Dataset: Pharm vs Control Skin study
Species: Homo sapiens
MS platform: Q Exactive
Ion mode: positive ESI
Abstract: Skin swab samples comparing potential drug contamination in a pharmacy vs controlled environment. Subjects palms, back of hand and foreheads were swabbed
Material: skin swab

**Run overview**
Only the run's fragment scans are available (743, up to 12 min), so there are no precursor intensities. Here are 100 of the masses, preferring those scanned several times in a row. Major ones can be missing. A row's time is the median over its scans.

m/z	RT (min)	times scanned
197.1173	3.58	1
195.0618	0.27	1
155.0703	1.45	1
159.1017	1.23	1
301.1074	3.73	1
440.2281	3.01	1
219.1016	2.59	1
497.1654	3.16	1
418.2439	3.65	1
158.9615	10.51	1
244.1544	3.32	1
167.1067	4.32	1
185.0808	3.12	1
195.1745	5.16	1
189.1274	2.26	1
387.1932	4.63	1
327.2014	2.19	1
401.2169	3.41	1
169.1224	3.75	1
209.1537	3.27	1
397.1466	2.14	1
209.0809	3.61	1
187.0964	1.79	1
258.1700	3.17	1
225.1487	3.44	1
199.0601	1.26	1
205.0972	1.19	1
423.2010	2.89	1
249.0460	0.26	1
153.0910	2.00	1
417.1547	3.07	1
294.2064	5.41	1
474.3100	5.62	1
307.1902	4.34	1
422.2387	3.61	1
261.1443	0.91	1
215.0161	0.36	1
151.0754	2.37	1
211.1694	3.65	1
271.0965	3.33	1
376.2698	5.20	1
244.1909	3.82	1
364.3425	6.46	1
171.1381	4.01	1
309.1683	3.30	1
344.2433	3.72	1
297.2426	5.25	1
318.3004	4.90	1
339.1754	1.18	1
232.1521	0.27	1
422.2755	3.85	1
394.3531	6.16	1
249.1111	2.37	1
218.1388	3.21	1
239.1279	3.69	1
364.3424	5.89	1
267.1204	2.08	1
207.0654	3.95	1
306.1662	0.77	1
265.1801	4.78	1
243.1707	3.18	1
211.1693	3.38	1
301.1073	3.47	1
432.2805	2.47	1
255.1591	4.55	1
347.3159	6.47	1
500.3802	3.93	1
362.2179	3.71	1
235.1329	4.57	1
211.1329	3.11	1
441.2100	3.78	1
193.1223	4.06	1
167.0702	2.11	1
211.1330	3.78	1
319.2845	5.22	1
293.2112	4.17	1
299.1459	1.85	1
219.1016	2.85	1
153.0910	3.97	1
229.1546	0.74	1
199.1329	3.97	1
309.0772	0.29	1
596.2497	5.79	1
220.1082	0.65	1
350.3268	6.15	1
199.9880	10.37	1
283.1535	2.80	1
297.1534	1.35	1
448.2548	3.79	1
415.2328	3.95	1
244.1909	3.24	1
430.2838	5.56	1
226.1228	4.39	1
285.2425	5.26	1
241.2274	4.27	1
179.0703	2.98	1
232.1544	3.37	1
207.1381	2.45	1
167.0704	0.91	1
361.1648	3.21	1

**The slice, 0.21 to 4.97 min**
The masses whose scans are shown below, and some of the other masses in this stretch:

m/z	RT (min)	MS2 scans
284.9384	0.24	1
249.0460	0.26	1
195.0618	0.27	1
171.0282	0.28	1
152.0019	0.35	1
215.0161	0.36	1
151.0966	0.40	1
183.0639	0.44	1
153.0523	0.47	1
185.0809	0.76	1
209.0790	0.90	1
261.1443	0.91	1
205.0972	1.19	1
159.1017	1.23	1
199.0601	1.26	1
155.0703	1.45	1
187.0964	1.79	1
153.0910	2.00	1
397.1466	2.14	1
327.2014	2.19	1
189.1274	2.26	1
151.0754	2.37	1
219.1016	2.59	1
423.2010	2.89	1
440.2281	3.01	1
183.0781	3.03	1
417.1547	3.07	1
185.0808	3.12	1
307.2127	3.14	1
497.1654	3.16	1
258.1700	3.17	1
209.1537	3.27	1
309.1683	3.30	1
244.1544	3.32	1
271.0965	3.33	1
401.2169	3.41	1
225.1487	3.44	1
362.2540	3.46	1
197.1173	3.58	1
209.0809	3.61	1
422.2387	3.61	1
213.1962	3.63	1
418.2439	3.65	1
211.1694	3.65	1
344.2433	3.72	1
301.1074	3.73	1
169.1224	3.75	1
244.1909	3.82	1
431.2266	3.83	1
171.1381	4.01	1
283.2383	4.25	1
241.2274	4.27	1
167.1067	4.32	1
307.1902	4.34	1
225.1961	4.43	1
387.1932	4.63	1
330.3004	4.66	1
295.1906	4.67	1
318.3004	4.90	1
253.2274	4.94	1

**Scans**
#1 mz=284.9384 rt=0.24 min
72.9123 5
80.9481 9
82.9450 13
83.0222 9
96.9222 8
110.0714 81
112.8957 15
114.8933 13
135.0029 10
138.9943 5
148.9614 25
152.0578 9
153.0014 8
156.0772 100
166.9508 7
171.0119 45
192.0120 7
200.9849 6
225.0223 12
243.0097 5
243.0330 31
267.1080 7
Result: No formula scored well. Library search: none.

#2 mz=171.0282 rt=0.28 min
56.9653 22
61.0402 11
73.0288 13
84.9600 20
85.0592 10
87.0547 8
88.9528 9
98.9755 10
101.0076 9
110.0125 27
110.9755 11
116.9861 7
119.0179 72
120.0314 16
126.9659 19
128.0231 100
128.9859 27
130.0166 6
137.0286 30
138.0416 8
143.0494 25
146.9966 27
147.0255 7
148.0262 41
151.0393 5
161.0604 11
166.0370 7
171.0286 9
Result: Mass differences fit HNCO to 128.0231. Small ions: 73.0288 C3H5O2+. No formula scored well. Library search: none.

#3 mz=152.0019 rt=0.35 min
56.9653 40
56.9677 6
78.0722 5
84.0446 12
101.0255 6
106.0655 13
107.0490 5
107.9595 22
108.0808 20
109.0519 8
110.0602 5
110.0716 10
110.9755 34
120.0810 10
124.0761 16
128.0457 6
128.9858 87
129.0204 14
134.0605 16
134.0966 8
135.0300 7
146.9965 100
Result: No formula scored well. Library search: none.

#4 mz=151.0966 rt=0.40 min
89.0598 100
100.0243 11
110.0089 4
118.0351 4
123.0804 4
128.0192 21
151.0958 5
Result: [M+H]+ of C6H14O4; best candidate, uncertain: Triethylene glycol, OCCOCCOCCO. (p = 0.68). Likely class: Organooxygen compounds.
Ranked candidates for C6H14O4 [M+H]+:
- Triethylene glycol, OCCOCCOCCO, p=0.68
- not listed, p=0.32
Peak formulas, by exact mass:
- 151.0958 precursor
- 89.0598 C4H9O2+ loss of C2H6O2

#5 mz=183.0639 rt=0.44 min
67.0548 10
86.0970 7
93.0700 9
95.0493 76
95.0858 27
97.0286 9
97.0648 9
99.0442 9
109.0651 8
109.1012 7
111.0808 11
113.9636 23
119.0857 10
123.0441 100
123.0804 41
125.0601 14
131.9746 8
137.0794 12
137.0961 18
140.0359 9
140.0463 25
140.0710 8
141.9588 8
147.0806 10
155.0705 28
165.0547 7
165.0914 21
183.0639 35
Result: Small ions: 155.0705 C8H11O3+, 125.0601 C7H9O2+, 123.0804 C8H11O+, 123.0441 C7H7O2+, 111.0808 C7H11O+, 109.0651 C7H9O+, 99.0442 C5H7O2+, 97.0648 C6H9O+, 97.0286 C5H5O2+, 95.0858 C7H11+, 95.0493 C6H7O+, 93.0700 C7H9+, 67.0548 C5H7+. No formula scored well. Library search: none.

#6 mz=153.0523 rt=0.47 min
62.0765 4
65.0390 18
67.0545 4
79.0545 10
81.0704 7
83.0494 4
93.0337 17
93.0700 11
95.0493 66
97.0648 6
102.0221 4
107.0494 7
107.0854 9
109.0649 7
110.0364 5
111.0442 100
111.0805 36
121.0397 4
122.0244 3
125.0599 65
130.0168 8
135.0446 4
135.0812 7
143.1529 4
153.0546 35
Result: Small ions: 111.0442 C6H7O2+, 97.0648 C6H9O+, 81.0704 C6H9+. No formula scored well. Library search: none.

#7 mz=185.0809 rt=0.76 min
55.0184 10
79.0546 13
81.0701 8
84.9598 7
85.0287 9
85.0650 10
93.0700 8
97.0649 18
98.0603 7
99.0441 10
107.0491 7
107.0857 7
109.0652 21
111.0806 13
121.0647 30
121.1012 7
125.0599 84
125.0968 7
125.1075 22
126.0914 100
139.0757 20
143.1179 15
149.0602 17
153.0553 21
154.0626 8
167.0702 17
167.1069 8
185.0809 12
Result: The ion is C9H13O4+. (p = 0.95).
Peak formulas, by exact mass:
- 185.0809 precursor
- 167.0702 C9H11O3+ loss of H2O
- 153.0553 C8H9O3+ loss of CH4O
- 149.0602 C9H9O2+ loss of 2 H2O
- 139.0757 C8H11O2+ loss of CH2O2
- 125.0599 C7H9O2+ loss of C2H4O2
- 121.0647 C8H9O+ loss of CH2O2 + H2O
- 111.0806 C7H11O+ loss of C2H2O3
- 109.0652 C7H9O+ loss of C2H4O3
- 107.0857 C8H11+ loss of CH2O4
- 107.0491 C7H7O+ loss of C2H6O3
- 99.0441 C5H7O2+ loss of C4H6O2
- 97.0649 C6H9O+ loss of C3H4O3
- 93.0700 C7H9+ loss of C2H4O4
- 85.0650 C5H9O+
- 85.0287 C4H5O2+
- 81.0701 C6H9+
- 79.0546 C6H7+
- 55.0184 C3H3O+

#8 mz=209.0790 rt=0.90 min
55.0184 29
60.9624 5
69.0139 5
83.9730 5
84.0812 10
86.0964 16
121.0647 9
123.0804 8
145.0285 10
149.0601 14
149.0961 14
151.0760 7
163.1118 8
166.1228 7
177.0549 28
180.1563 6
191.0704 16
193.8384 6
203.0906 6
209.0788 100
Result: Small ions: 149.0961 C10H13O+, 123.0804 C8H11O+, 121.0647 C8H9O+. No formula scored well. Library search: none.

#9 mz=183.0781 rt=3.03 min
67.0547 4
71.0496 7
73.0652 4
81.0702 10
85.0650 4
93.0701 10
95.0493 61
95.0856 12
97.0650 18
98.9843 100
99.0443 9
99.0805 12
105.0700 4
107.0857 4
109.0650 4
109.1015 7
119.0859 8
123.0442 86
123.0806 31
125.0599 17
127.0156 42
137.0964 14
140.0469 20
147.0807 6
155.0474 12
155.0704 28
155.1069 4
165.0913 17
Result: Likely Triethyl phosphate, CCOP(=O)(OCC)OCC (C6H15O4P, [M+H]+). (p = 0.78).
Ranked candidates for C6H15O4P [M+H]+:
- Triethyl phosphate, CCOP(=O)(OCC)OCC, p=0.78
- not listed, p=0.22
Peak formulas, by exact mass:
- 155.0474 C4H12O4P+ loss of C2H4
- 127.0156 C2H8O4P+ loss of C4H8
- 99.0805 C6H11O+
- 98.9843 H4O4P+ loss of C6H12
- 97.0650 C6H9O+
- 95.0493 C6H7O+
- 81.0702 C6H9+
- 73.0652 C4H9O+
- 71.0496 C4H7O+
- 67.0547 C5H7+

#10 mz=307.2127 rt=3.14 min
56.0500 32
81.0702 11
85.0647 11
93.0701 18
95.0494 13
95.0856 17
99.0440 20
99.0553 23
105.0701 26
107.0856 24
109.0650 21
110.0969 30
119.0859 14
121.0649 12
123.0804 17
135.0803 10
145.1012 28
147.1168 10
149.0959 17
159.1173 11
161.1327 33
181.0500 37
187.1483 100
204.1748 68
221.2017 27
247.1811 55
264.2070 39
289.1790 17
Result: Mass differences fit HNCO to 264.2070. Small ions: 147.1168 C11H15+, 145.1012 C11H13+, 110.0969 C7H12N+, 107.0856 C8H11+, 105.0701 C8H9+, 99.0553 C4H7N2O+, 99.0440 C5H7O2+, 95.0856 C7H11+, 95.0494 C6H7O+, 93.0701 C7H9+, 85.0647 C5H9O+, 81.0702 C6H9+, 56.0500 C3H6N+. Candidate ion formulas, none certain: C16H27N4O2+ 0.42. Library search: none.

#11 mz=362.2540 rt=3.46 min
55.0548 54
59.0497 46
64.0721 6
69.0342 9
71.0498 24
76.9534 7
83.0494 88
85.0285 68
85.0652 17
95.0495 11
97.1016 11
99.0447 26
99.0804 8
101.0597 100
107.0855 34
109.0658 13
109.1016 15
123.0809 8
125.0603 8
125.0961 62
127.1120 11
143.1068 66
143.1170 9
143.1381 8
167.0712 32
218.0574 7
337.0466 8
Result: C18H36NO6+; most likely C18H32O6 as [M+NH4]+. No structure assigned. (p = 0.89).
Peak formulas, by exact mass:
- 167.0712 C9H11O3+
- 143.1068 C8H15O2+
- 127.1120 C8H15O+
- 125.0961 C8H13O+
- 125.0603 C7H9O2+
- 123.0809 C8H11O+
- 109.1016 C8H13+
- 109.0658 C7H9O+
- 107.0855 C8H11+
- 101.0597 C5H9O2+
- 99.0804 C6H11O+
- 99.0447 C5H7O2+
- 97.1016 C7H13+
- 95.0495 C6H7O+
- 85.0652 C5H9O+
- 85.0285 C4H5O2+
- 83.0494 C5H7O+
- 71.0498 C4H7O+
- 69.0342 C4H5O+
- 59.0497 C3H7O+
- 55.0548 C4H7+

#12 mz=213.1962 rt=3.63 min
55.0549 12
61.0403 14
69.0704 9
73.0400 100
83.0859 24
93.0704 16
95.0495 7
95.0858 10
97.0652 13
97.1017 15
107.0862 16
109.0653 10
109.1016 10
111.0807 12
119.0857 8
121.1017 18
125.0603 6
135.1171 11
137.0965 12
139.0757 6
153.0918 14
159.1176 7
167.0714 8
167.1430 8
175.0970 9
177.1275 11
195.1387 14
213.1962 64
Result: C12H25N2O+; most likely C12H24N2O as [M+H]+. No structure assigned. (p = 0.80).
Peak formulas, by exact mass:
- 213.1962 precursor
- 167.1430 C11H19O+ loss of CH6N2
- 135.1171 C10H15+
- 121.1017 C9H13+
- 111.0807 C7H11O+
- 109.1016 C8H13+
- 109.0653 C7H9O+
- 107.0862 C8H11+
- 97.1017 C7H13+
- 97.0652 C6H9O+
- 95.0858 C7H11+
- 95.0495 C6H7O+
- 93.0704 C7H9+
- 83.0859 C6H11+
- 73.0400 C2H5N2O+
- 69.0704 C5H9+
- 55.0549 C4H7+

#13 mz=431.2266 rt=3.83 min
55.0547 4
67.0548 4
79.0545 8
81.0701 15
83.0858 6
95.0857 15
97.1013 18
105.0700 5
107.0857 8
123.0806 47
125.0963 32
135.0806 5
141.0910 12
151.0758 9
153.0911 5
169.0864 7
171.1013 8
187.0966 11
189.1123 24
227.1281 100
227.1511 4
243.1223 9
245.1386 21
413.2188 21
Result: Ion formula probably C21H35O9+.
Peak formulas, by exact mass:
- 245.1386 C12H21O5+
- 243.1223 C12H19O5+
- 227.1281 C12H19O4+
- 189.1123 C9H17O4+
- 187.0966 C9H15O4+
- 171.1013 C9H15O3+
- 169.0864 C9H13O3+
- 153.0911 C9H13O2+
- 151.0758 C9H11O2+
- 141.0910 C8H13O2+
- 135.0806 C9H11O+
- 125.0963 C8H13O+
- 123.0806 C8H11O+
- 107.0857 C8H11+
- 105.0700 C8H9+
- 97.1013 C7H13+
- 95.0857 C7H11+
- 83.0858 C6H11+
- 81.0701 C6H9+
- 79.0545 C6H7+
- 55.0547 C4H7+

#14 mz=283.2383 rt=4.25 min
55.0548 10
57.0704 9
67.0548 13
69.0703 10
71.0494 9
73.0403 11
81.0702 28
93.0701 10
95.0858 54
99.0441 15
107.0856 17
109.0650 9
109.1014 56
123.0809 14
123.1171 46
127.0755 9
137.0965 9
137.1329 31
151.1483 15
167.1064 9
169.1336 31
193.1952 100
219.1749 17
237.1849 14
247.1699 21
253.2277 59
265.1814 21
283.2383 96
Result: C16H31N2O2+; most likely C16H30N2O2 as [M+H]+. No structure assigned. (p = 0.81).
Peak formulas, by exact mass:
- 283.2383 precursor
- 253.2277 C15H29N2O+ loss of CH2O
- 237.1849 C15H25O2+ loss of CH6N2
- 219.1749 C15H23O+
- 193.1952 C14H25+ loss of C2H6N2O2
- 169.1336 C9H17N2O+
- 167.1064 C10H15O2+
- 151.1483 C11H19+
- 137.1329 C10H17+
- 137.0965 C9H13O+
- 127.0755 C7H11O2+
- 123.1171 C9H15+
- 123.0809 C8H11O+
- 109.1014 C8H13+
- 109.0650 C7H9O+
- 107.0856 C8H11+
- 99.0441 C5H7O2+
- 95.0858 C7H11+
- 93.0701 C7H9+
- 81.0702 C6H9+
- 73.0403 C2H5N2O+
- 71.0494 C4H7O+
- 69.0703 C5H9+
- 67.0548 C5H7+
- 57.0704 C4H9+
- 55.0548 C4H7+

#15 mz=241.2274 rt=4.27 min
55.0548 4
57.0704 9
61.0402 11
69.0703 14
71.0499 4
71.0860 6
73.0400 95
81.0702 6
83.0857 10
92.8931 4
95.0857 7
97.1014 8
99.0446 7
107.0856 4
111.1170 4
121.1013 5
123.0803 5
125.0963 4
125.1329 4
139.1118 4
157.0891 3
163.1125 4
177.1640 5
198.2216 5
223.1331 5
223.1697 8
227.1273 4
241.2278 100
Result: C14H29N2O+; most likely C14H28N2O as [M+H]+. No structure assigned. (p = 0.85).
Ranked candidates for C14H28N2O [M+H]+:
- 4-undecylimidazolidin-2-one, CCCCCCCCCCCC1CNC(=O)N1, p=0.08
- 5,5-dipentyl-1,3-diazinan-2-one, CCCCCC1(CCCCC)CNC(=O)NC1, p=0.07
- 4,5,6-tri(propan-2-yl)-1,3-diazepan-2-one, CC(C)C1CNC(=O)NC(C(C)C)C1C(C)C, p=0.04
- CCCCCC1(CCCCC)CCNC(=O)N1 (in silico), p=0.03
- not listed, p=0.78
Peak formulas, by exact mass:
- 241.2278 precursor
- 198.2216 C13H28N+ loss of HNCO
- 177.1640 C13H21+
- 139.1118 C9H15O+
- 125.1329 C9H17+
- 123.0803 C8H11O+
- 121.1013 C9H13+
- 111.1170 C8H15+
- 107.0856 C8H11+
- 97.1014 C7H13+
- 95.0857 C7H11+
- 83.0857 C6H11+
- 81.0702 C6H9+
- 73.0400 C2H5N2O+
- 71.0860 C5H11+
- 69.0703 C5H9+
- 57.0704 C4H9+
- 55.0548 C4H7+

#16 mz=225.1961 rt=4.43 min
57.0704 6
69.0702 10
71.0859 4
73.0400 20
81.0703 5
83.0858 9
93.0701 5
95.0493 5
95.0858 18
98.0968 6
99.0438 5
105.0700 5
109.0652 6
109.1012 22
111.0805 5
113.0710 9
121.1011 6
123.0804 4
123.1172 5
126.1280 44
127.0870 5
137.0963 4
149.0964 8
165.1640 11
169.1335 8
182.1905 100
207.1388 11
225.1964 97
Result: Ion formula probably C13H25N2O+. The call may need more than this one scan. (p = 0.83).
Peak formulas, by exact mass:
- 225.1964 precursor
- 182.1905 C12H24N+ loss of HNCO
- 169.1335 C9H17N2O+ loss of C4H8
- 165.1640 C12H21+ loss of CH4N2O
- 137.0963 C9H13O+ loss of C4H12N2
- 127.0870 C6H11N2O+ loss of C7H14
- 126.1280 C8H16N+ loss of C5H9NO
- 123.1172 C9H15+
- 123.0804 C8H11O+
- 121.1011 C9H13+
- 113.0710 C5H9N2O+
- 111.0805 C7H11O+
- 109.1012 C8H13+
- 109.0652 C7H9O+
- 105.0700 C8H9+
- 98.0968 C6H12N+
- 95.0858 C7H11+
- 95.0493 C6H7O+
- 93.0701 C7H9+
- 83.0858 C6H11+
- 81.0703 C6H9+
- 73.0400 C2H5N2O+
- 71.0859 C5H11+
- 69.0702 C5H9+
- 57.0704 C4H9+

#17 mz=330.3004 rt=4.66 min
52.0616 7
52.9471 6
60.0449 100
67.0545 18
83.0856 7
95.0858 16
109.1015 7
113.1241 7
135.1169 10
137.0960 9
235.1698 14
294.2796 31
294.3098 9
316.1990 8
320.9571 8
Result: C19H40NO3+; most likely C19H39NO3 as [M+H]+. No structure assigned. (p = 0.88).
Ranked candidates for C19H39NO3 [M+H]+:
- Penaresidin A, CCC(C)C(O)CCCCCCCCCCC1NC(CO)C1O, p=0.06
- CCC(C)CC(O)CCCCCCCCCC1NC(CO)C1O, p=0.04
- not listed, p=0.90
Peak formulas, by exact mass:
- 294.2796 C19H36NO+ loss of 2 H2O
- 137.0960 C9H13O+
- 135.1169 C10H15+
- 109.1015 C8H13+
- 95.0858 C7H11+
- 83.0856 C6H11+
- 67.0545 C5H7+
- 60.0449 C2H6NO+

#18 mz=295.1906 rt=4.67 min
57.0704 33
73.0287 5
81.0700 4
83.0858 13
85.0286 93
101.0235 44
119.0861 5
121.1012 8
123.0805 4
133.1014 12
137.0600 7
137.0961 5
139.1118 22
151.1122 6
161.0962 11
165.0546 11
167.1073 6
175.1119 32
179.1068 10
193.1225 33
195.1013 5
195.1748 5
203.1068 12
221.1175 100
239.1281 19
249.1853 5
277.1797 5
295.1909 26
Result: C17H27O4+; most likely C17H26O4 as [M+H]+. No structure assigned. (p = 0.88).
Peak formulas, by exact mass:
- 295.1909 precursor
- 277.1797 C17H25O3+ loss of H2O
- 249.1853 C16H25O2+ loss of CH2O2
- 239.1281 C13H19O4+ loss of C4H8
- 221.1175 C13H17O3+ loss of C4H10O
- 195.1748 C13H23O+
- 195.1013 C11H15O3+
- 193.1225 C12H17O2+
- 179.1068 C11H15O2+
- 175.1119 C12H15O+
- 167.1073 C10H15O2+
- 165.0546 C9H9O3+
- 161.0962 C11H13O+
- 151.1122 C10H15O+
- 139.1118 C9H15O+
- 137.0961 C9H13O+
- 137.0600 C8H9O2+
- 133.1014 C10H13+
- 123.0805 C8H11O+
- 121.1012 C9H13+
- 119.0861 C9H11+
- 101.0235 C4H5O3+
- 85.0286 C4H5O2+
- 83.0858 C6H11+
- 81.0700 C6H9+
- 73.0287 C3H5O2+
- 57.0704 C4H9+

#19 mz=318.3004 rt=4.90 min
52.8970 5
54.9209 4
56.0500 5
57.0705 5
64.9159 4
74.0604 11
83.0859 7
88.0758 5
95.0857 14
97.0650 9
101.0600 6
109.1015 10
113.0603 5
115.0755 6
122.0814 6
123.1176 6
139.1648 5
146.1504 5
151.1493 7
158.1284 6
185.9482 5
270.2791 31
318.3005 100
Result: Ion formula probably C18H40NO3+. (p = 0.76).
Ranked candidates for C18H39NO3 [M+H]+:
- N,N-bis(2-hydroxyethyl)tetradecan-1-amine oxide, CCCCCCCCCCCCCC[N+]([O-])(CCO)CCO, p=0.11
- not listed, p=0.89
Peak formulas, by exact mass:
- 318.3005 precursor
- 270.2791 C17H36NO+ loss of CH4O2
- 123.1176 C9H15+
- 122.0814 C4H12NO3+
- 115.0755 C6H11O2+
- 113.0603 C6H9O2+
- 109.1015 C8H13+
- 101.0600 C5H9O2+
- 97.0650 C6H9O+
- 95.0857 C7H11+
- 88.0758 C4H10NO+
- 83.0859 C6H11+
- 74.0604 C3H8NO+
- 57.0705 C4H9+
- 56.0500 C3H6N+

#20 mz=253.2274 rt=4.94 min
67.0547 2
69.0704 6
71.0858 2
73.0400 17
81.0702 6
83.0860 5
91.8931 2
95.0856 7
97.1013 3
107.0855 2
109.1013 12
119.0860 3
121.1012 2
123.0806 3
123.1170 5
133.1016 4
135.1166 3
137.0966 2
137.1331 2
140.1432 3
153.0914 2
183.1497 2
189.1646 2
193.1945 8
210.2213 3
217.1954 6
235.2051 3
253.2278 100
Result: Ion formula probably C15H29N2O+. (p = 0.88).
Peak formulas, by exact mass:
- 253.2278 precursor
- 210.2213 C14H28N+ loss of HNCO
- 193.1945 C14H25+ loss of CH4N2O
- 189.1646 C14H21+
- 183.1497 C10H19N2O+ loss of C5H10
- 140.1432 C9H18N+
- 137.1331 C10H17+
- 137.0966 C9H13O+
- 135.1166 C10H15+
- 133.1016 C10H13+
- 123.1170 C9H15+
- 123.0806 C8H11O+
- 121.1012 C9H13+
- 119.0860 C9H11+
- 109.1013 C8H13+
- 107.0855 C8H11+
- 97.1013 C7H13+
- 95.0856 C7H11+
- 83.0860 C6H11+
- 81.0702 C6H9+
- 73.0400 C2H5N2O+
- 71.0858 C5H11+
- 69.0704 C5H9+
- 67.0547 C5H7+

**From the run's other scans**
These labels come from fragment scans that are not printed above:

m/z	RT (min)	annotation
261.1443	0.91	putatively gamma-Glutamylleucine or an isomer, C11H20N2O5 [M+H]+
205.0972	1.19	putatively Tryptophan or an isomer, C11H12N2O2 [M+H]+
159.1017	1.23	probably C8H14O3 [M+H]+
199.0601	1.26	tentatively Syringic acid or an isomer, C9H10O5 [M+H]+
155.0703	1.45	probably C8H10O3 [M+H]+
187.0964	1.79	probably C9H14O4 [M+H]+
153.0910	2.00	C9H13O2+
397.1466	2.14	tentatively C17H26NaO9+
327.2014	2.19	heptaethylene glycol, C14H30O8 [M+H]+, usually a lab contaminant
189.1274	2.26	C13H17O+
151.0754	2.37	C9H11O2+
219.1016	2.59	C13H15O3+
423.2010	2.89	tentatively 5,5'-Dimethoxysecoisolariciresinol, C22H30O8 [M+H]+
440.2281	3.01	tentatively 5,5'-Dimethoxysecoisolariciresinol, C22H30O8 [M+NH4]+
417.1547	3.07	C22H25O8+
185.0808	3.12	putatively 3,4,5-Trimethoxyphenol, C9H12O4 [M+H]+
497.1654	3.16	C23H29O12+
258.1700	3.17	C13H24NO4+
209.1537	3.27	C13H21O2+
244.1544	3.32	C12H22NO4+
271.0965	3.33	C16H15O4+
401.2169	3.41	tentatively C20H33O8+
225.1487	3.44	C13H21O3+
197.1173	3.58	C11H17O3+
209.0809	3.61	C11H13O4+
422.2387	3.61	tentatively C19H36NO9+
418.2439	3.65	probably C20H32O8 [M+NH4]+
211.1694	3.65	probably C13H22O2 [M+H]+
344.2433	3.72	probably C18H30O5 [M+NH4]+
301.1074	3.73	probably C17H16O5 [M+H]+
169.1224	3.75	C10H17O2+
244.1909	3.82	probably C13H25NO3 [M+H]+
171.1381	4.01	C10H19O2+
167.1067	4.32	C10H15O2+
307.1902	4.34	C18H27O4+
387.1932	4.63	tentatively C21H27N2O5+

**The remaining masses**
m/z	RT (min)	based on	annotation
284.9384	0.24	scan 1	unknown
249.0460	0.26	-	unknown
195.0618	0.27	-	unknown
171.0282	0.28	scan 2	unknown
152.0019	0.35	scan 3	unknown
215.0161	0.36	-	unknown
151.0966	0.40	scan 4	tentatively Triethylene glycol, C6H14O4 [M+H]+, usually a lab contaminant
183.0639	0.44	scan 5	unknown
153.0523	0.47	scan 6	unknown
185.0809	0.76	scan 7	C9H13O4+
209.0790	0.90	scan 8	unknown
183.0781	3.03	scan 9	likely Triethyl phosphate, C6H15O4P [M+H]+, usually a lab contaminant
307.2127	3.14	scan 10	unknown
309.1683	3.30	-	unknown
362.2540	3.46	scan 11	probably C18H32O6 [M+NH4]+
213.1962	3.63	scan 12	probably C12H24N2O [M+H]+
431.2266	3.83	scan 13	tentatively C21H35O9+
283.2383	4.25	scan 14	probably C16H30N2O2 [M+H]+
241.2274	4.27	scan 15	probably C14H28N2O [M+H]+
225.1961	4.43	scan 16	tentatively C13H25N2O+
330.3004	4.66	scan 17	probably C19H39NO3 [M+H]+
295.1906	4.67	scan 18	probably C17H26O4 [M+H]+
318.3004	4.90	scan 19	tentatively C18H40NO3+
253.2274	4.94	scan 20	tentatively C15H29N2O+